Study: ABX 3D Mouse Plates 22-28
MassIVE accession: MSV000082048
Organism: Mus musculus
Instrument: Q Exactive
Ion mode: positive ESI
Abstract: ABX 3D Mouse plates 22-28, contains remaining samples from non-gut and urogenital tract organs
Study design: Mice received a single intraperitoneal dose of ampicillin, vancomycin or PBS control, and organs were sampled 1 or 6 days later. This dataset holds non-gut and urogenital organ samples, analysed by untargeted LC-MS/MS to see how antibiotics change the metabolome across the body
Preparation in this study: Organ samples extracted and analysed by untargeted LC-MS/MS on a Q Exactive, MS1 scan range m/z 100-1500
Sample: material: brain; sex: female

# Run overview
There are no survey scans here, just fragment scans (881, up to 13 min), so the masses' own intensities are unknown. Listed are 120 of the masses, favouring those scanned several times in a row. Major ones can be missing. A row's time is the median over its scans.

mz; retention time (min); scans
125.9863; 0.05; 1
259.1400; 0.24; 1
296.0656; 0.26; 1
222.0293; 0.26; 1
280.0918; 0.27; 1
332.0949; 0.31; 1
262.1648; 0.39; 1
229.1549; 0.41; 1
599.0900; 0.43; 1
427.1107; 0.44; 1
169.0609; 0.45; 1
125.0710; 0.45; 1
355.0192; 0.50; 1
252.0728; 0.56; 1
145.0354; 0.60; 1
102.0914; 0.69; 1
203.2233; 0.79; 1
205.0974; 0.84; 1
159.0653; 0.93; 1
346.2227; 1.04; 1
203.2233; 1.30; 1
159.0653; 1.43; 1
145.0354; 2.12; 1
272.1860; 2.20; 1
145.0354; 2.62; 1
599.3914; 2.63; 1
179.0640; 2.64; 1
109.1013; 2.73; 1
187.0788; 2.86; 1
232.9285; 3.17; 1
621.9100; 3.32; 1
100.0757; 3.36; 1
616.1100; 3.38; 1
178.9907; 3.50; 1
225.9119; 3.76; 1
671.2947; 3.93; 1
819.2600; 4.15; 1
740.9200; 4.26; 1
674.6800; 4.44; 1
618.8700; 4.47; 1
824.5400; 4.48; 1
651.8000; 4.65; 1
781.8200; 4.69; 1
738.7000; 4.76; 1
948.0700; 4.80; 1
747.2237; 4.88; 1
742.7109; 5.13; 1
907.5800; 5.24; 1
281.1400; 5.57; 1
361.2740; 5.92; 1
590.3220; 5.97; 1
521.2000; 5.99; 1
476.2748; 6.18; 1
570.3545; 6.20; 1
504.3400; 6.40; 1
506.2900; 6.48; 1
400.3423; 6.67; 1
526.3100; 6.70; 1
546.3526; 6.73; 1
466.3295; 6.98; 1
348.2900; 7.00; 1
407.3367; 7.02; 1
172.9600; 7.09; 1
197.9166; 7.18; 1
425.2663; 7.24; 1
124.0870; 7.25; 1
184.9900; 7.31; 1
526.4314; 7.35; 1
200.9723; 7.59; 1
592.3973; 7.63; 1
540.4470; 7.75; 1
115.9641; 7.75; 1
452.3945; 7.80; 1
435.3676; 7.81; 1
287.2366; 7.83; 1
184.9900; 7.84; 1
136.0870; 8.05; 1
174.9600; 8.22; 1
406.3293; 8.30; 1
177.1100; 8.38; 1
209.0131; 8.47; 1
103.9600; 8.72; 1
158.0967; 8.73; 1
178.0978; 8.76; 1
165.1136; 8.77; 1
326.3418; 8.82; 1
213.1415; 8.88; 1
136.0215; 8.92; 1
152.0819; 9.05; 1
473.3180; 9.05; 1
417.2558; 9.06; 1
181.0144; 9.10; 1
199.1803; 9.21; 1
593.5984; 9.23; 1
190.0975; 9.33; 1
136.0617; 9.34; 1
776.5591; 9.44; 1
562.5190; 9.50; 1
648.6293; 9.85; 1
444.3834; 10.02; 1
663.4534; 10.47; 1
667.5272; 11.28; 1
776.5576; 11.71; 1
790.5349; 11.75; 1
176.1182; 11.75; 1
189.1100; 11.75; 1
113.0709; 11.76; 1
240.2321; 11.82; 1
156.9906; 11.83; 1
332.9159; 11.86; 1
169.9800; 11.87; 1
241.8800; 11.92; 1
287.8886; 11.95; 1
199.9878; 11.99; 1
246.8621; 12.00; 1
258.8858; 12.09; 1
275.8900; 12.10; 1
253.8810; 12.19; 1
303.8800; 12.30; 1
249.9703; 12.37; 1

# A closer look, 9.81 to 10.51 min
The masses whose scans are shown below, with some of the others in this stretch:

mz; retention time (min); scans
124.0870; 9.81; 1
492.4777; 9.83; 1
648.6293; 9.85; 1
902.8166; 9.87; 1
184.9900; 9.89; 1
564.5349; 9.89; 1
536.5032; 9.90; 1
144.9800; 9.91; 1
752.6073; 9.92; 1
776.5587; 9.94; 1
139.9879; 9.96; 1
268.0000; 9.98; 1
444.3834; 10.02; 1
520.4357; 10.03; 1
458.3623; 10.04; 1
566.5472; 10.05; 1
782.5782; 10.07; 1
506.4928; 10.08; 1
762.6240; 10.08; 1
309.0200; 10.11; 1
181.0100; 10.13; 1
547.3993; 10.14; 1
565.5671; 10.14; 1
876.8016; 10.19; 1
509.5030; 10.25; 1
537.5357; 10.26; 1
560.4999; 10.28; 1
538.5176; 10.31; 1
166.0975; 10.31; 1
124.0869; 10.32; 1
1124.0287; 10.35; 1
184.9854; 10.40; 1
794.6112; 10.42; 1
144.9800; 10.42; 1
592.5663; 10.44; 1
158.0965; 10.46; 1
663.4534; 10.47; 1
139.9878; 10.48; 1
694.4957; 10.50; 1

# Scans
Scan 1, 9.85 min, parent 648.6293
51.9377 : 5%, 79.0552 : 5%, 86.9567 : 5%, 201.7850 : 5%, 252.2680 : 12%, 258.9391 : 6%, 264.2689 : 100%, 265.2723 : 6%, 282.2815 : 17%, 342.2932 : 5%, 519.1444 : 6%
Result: C42H82NO3+; most likely C42H81NO3 as [M+H]+. No structure assigned. (p = 0.96). Likely class: Sphingolipids.
Peak assignments:
- m/z 79.0552 C6H7+
- m/z 252.2680 C17H34N+
- m/z 264.2689 C18H34N+

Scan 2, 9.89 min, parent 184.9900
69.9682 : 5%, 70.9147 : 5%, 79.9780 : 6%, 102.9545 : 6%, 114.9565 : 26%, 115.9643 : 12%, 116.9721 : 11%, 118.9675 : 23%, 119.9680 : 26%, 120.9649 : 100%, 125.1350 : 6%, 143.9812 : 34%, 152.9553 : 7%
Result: Reads as inorganic or metal-containing ion. (p = 0.80)

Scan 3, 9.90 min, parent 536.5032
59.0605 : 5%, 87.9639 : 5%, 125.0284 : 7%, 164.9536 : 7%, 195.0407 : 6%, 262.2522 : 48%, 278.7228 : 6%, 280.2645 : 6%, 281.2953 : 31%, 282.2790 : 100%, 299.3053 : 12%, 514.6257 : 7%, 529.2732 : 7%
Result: C34H66NO3+; most likely C34H65NO3 as [M+H]+. No structure assigned. (p = 0.94). Likely class: Sphingolipids.
Peak assignments:
- m/z 262.2522 C18H32N+
- m/z 280.2645 C18H34NO+
- m/z 282.2790 C18H36NO+

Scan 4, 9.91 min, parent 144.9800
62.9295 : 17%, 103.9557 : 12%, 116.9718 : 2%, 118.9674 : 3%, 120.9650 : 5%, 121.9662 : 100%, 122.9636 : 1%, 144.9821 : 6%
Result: Reads as inorganic or metal-containing ion. (p = 0.80)

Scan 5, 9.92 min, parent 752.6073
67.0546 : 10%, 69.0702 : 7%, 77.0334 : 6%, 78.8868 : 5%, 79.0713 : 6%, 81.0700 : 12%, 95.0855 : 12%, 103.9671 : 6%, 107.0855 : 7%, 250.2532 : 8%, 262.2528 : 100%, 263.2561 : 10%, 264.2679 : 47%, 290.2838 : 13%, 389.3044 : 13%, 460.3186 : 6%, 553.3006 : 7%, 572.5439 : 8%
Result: Low-mass fragments fit 107.0855 C8H11+, 95.0855 C7H11+, 81.0700 C6H9+, 69.0702 C5H9+, 67.0546 C5H7+.

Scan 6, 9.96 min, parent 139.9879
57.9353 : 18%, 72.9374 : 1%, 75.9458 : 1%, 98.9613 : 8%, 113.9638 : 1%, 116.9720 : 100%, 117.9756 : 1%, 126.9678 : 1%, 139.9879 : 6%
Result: Reads as inorganic or metal-containing ion. (p = 0.80)

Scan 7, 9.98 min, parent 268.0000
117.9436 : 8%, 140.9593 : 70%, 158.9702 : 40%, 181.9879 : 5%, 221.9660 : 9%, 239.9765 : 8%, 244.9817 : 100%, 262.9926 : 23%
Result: Reads as inorganic or metal-containing ion. (p = 0.80)

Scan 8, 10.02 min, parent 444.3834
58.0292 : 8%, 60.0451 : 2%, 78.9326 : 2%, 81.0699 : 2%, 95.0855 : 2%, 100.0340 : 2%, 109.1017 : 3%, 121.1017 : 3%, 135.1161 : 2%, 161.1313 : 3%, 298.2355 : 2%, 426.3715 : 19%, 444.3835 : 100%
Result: The ion is C29H50NO2+.

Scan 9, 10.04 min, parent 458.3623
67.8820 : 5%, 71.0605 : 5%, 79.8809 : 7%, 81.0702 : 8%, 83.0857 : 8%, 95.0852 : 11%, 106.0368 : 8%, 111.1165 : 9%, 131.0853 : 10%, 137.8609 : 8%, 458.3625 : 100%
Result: Ion formula probably C29H48NO3+. (p = 0.85).
Peak assignments:
- m/z 81.0702 C6H9+
- m/z 83.0857 C6H11+
- m/z 95.0852 C7H11+
- m/z 111.1165 C8H15+
- m/z 131.0853 C10H11+
- m/z 458.3625 C29H48NO3+ precursor

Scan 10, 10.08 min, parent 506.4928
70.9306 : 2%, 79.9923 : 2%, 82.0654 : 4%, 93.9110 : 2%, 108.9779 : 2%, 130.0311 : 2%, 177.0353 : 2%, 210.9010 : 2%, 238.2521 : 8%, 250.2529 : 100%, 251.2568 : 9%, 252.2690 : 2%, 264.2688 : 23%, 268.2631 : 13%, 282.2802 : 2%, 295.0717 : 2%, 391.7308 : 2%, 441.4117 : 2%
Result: C33H64NO2+; most likely C33H65NO3 as [M+H-H2O]+. No structure assigned. (p = 0.98). Likely class: Sphingolipids.
Peak assignments:
- m/z 250.2529 C17H32N+
- m/z 264.2688 C18H34N+
- m/z 268.2631 C17H34NO+

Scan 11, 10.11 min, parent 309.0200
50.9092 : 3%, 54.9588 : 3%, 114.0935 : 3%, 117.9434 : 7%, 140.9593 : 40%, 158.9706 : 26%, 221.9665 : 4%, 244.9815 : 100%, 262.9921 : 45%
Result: Reads as inorganic or metal-containing ion. (p = 0.80)

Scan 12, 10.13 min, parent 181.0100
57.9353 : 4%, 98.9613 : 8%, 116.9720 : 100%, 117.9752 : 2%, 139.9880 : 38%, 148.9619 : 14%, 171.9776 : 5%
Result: Reads as inorganic or metal-containing ion. (p = 0.80)

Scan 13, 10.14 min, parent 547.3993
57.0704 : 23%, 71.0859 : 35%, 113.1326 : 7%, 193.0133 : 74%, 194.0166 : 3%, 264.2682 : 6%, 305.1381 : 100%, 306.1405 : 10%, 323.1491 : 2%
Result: C33H55O6+; most likely C33H54O6 as [M+H]+. No structure assigned. (p = 1.00). Likely class: Benzene and substituted derivatives.
Peak assignments:
- m/z 57.0704 C4H9+
- m/z 71.0859 C5H11+
- m/z 113.1326 C8H17+
- m/z 193.0133 C9H5O5+
- m/z 305.1381 C17H21O5+

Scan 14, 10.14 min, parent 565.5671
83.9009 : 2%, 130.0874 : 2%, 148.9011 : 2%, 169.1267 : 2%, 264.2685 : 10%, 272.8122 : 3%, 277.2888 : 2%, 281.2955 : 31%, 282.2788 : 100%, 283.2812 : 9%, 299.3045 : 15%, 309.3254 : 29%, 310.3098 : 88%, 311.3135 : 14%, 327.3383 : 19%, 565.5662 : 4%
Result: [M+H]+ of C36H72N2O2; probably N-[2-(hexadecanoylamino)ethyl]octadecanamide, CCCCCCCCCCCCCCCCCC(=O)NCCNC(=O)CCCCCCCCCCCCCCC or a near isomer. (p = 0.73). Likely class: Fatty Acyls.
Peak assignments:
- m/z 264.2685 C18H34N+
- m/z 281.2955 C18H37N2+
- m/z 282.2788 C18H36NO+
- m/z 310.3098 C20H40NO+
- m/z 327.3383 C20H43N2O+
- m/z 565.5662 C36H73N2O2+ precursor

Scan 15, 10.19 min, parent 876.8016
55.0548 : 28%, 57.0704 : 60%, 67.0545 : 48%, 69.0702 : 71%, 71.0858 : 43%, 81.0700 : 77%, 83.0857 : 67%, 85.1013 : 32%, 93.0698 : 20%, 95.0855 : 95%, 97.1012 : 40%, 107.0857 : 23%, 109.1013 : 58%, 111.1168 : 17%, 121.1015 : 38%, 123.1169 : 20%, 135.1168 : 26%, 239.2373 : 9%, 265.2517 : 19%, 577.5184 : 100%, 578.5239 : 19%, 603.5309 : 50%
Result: C55H106NO6+; most likely C55H102O6 as [M+NH4]+. No structure assigned. (p = 1.00). Likely class: Glycerolipids.
Peak assignments:
- m/z 55.0548 C4H7+
- m/z 57.0704 C4H9+
- m/z 67.0545 C5H7+
- m/z 69.0702 C5H9+
- m/z 71.0858 C5H11+
- m/z 81.0700 C6H9+
- m/z 83.0857 C6H11+
- m/z 85.1013 C6H13+
- m/z 93.0698 C7H9+
- m/z 95.0855 C7H11+
- m/z 97.1012 C7H13+
- m/z 107.0857 C8H11+
- m/z 109.1013 C8H13+
- m/z 111.1168 C8H15+
- m/z 121.1015 C9H13+
- m/z 123.1169 C9H15+
- m/z 135.1168 C10H15+
- m/z 239.2373 C16H31O+
- m/z 577.5184 C37H69O4+

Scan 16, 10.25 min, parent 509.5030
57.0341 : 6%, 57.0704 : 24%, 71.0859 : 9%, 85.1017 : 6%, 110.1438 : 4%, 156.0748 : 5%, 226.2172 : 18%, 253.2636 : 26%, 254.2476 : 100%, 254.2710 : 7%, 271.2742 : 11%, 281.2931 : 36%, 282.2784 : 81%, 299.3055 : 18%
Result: [M+H]+ of C32H64N2O2; probably N-[2-(tetradecanoylamino)ethyl]hexadecanamide, CCCCCCCCCCCCCCCC(=O)NCCNC(=O)CCCCCCCCCCCCC or a near isomer. (p = 0.77).
Peak assignments:
- m/z 57.0341 C3H5O+
- m/z 57.0704 C4H9+
- m/z 71.0859 C5H11+
- m/z 85.1017 C6H13+
- m/z 226.2172 C14H28NO+
- m/z 253.2636 C16H33N2+
- m/z 254.2476 C16H32NO+
- m/z 271.2742 C16H35N2O+
- m/z 282.2784 C18H36NO+
- m/z 299.3055 C18H39N2O+

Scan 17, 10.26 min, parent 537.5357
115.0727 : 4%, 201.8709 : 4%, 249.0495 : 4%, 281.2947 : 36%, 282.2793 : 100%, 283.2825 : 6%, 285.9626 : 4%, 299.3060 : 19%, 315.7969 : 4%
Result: Tentatively N-[2-(hexadecanoylamino)ethyl]hexadecanamide, CCCCCCCCCCCCCCCC(=O)NCCNC(=O)CCCCCCCCCCCCCCC or a related isomer (C34H68N2O2, [M+H]+). (p = 0.67). Likely class: Fatty Acyls.
Peak assignments:
- m/z 281.2947 C18H37N2+
- m/z 282.2793 C18H36NO+
- m/z 299.3060 C18H39N2O+

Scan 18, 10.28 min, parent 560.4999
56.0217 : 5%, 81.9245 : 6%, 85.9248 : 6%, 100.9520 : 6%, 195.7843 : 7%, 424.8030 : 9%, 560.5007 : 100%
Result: Ion formula probably C34H67NNaO3+. Another ion of the same compound would help confirm this.

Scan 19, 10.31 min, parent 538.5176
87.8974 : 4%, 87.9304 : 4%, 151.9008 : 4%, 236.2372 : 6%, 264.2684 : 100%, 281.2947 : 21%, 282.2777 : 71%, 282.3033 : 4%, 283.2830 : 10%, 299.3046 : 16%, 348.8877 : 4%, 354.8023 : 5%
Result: Cer 18:1;O2/16:0, C34H67NO3, [M+H]+; ceramide by its class-specific fragments.
Peak assignments:
- m/z 236.2372 C16H30N+
- m/z 264.2684 C18H34N+

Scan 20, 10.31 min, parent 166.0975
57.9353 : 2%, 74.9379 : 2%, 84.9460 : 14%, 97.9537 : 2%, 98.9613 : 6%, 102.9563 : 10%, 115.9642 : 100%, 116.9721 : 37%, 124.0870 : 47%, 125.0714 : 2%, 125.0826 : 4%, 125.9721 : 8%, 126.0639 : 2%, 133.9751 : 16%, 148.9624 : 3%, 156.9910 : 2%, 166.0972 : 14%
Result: The ion is C8H12N3O+. A better scan would help confirm this. Some main peaks are unassigned, so the spectrum may be mixed.

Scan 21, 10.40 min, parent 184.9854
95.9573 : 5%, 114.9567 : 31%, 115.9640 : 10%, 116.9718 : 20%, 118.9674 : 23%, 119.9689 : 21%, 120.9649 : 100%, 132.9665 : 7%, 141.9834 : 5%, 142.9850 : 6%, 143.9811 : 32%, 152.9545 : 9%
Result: Reads as inorganic or metal-containing ion. (p = 0.80)

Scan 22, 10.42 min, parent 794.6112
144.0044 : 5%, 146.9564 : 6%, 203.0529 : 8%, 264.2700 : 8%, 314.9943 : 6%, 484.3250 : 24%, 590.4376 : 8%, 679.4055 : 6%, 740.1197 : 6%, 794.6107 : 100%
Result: Likely the lipid HexCer 38:1;O3 (C44H85NO9, [M+Na]+). (p = 0.72).
Peak assignments:
- m/z 203.0529 C6H12NaO6+
- m/z 484.3250 C24H47NNaO7+
- m/z 590.4376 C33H61NNaO6+
- m/z 794.6107 C44H85NNaO9+ precursor

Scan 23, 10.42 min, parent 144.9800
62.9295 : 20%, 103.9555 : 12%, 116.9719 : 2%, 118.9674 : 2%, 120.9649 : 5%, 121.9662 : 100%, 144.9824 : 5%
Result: Reads as inorganic or metal-containing ion. (p = 0.80)

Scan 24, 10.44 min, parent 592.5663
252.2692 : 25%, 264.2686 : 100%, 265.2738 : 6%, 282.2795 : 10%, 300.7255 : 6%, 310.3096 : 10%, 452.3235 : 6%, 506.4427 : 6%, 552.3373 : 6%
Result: ceramide; Cer 18:1;O2/20:1; C38H73NO3; [M+H]+. Double-bond positions are not determined.
Peak assignments:
- m/z 252.2692 C17H34N+
- m/z 264.2686 C18H34N+
- m/z 282.2795 C18H36NO+

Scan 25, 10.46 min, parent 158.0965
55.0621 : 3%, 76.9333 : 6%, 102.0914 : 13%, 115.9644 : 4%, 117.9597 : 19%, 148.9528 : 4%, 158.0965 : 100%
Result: Reads as inorganic or metal-containing ion. A better scan would help confirm this. (p = 0.78)

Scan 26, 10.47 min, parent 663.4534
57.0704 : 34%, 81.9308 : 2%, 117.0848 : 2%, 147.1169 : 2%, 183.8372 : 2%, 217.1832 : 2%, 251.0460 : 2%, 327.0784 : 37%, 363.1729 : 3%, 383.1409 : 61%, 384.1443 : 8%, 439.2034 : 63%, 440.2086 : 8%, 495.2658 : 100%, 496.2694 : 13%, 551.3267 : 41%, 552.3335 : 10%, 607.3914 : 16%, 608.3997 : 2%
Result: [M+H]+ of C42H63O4P, probably Tris(2,4-di-tert-butylphenyl)phosphate, CC(C)(C)c1ccc(OP(=O)(Oc2ccc(C(C)(C)C)cc2C(C)(C)C)Oc2ccc(C(C)(C)C)cc2C(C)(C)C)c(C(C)(C)C)c1. (p = 0.81). Likely class: Organic phosphoric acids and derivatives.
Structure candidates for C42H63O4P [M+H]+, most likely first:
- Tris(2,4-di-tert-butylphenyl)phosphate, CC(C)(C)c1ccc(OP(=O)(Oc2ccc(C(C)(C)C)cc2C(C)(C)C)Oc2ccc(C(C)(C)C)cc2C(C)(C)C)c(C(C)(C)C)c1, p=0.81
- other, p=0.19
Peak assignments:
- m/z 57.0704 C4H9+ from *C(C)(C)C
- m/z 327.0784 C18H16O4P+
- m/z 383.1409 C22H24O4P+
- m/z 439.2034 C26H32O4P+
- m/z 495.2658 C30H40O4P+
- m/z 607.3914 C38H56O4P+ (C4H8 lost)

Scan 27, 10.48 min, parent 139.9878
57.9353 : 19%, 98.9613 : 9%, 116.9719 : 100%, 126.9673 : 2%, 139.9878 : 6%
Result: Reads as inorganic or metal-containing ion. (p = 0.80)

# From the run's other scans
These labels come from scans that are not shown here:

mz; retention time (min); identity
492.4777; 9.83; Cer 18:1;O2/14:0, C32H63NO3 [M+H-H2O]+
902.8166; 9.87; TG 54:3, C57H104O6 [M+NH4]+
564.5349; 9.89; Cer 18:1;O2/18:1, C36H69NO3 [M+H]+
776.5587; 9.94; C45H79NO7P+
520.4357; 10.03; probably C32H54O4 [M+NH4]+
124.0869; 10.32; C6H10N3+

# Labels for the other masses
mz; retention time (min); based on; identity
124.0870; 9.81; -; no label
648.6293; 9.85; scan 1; probably C42H81NO3 [M+H]+
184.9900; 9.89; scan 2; probably an inorganic or metal-containing ion
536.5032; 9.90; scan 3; probably C34H65NO3 [M+H]+
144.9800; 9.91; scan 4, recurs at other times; probably an inorganic or metal-containing ion (perhaps background, or a peak's tail)
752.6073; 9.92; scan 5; no label
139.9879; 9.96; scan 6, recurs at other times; probably an inorganic or metal-containing ion (perhaps background, or a peak's tail)
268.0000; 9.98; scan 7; probably an inorganic or metal-containing ion
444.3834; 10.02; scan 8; probably C29H50NO2+
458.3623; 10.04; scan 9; tentatively C29H48NO3+
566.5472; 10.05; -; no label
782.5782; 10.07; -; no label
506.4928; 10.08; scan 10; probably C33H65NO3 [M+H-H2O]+
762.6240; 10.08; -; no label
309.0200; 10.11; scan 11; probably an inorganic or metal-containing ion
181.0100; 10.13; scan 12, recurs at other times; probably an inorganic or metal-containing ion (perhaps background, or a peak's tail)
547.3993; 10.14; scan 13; probably C33H54O6 [M+H]+
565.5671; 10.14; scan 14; likely N-[2-(hexadecanoylamino)ethyl]octadecanamide or an isomer, C36H72N2O2 [M+H]+, usually a lab contaminant
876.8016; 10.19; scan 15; probably C55H102O6 [M+NH4]+
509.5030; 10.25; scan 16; likely N-[2-(tetradecanoylamino)ethyl]hexadecanamide or an isomer, C32H64N2O2 [M+H]+, usually a lab contaminant
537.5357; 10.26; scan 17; tentatively N-[2-(hexadecanoylamino)ethyl]hexadecanamide or an isomer, C34H68N2O2 [M+H]+, usually a lab contaminant
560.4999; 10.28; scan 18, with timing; probably [M+Na]+ of the molecule that gives 538.5176 (Cer 18:1;O2/16:0)
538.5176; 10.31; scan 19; Cer 18:1;O2/16:0, C34H67NO3 [M+H]+
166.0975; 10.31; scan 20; probably C8H12N3O+ (the spectrum may be mixed)
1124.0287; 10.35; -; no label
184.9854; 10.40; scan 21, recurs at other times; probably an inorganic or metal-containing ion (perhaps background, or a peak's tail)
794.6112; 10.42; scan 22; likely HexCer 38:1;O3, C44H85NO9 [M+Na]+
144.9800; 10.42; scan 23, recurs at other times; probably an inorganic or metal-containing ion (perhaps background, or a peak's tail)
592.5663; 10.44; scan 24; Cer 18:1;O2/20:1, C38H73NO3 [M+H]+
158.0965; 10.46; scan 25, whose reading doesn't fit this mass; no label
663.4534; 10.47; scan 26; likely Tris(2,4-di-tert-butylphenyl)phosphate, C42H63O4P [M+H]+, usually a lab contaminant
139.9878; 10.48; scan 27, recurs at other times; probably an inorganic or metal-containing ion (perhaps background, or a peak's tail)
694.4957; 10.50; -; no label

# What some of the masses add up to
- At 10.31 min, 2 masses probably come from one molecule, Cer 18:1;O2/16:0 (C34H67NO3): 538.5176 [M+H]+ and 560.4999 [M+Na]+.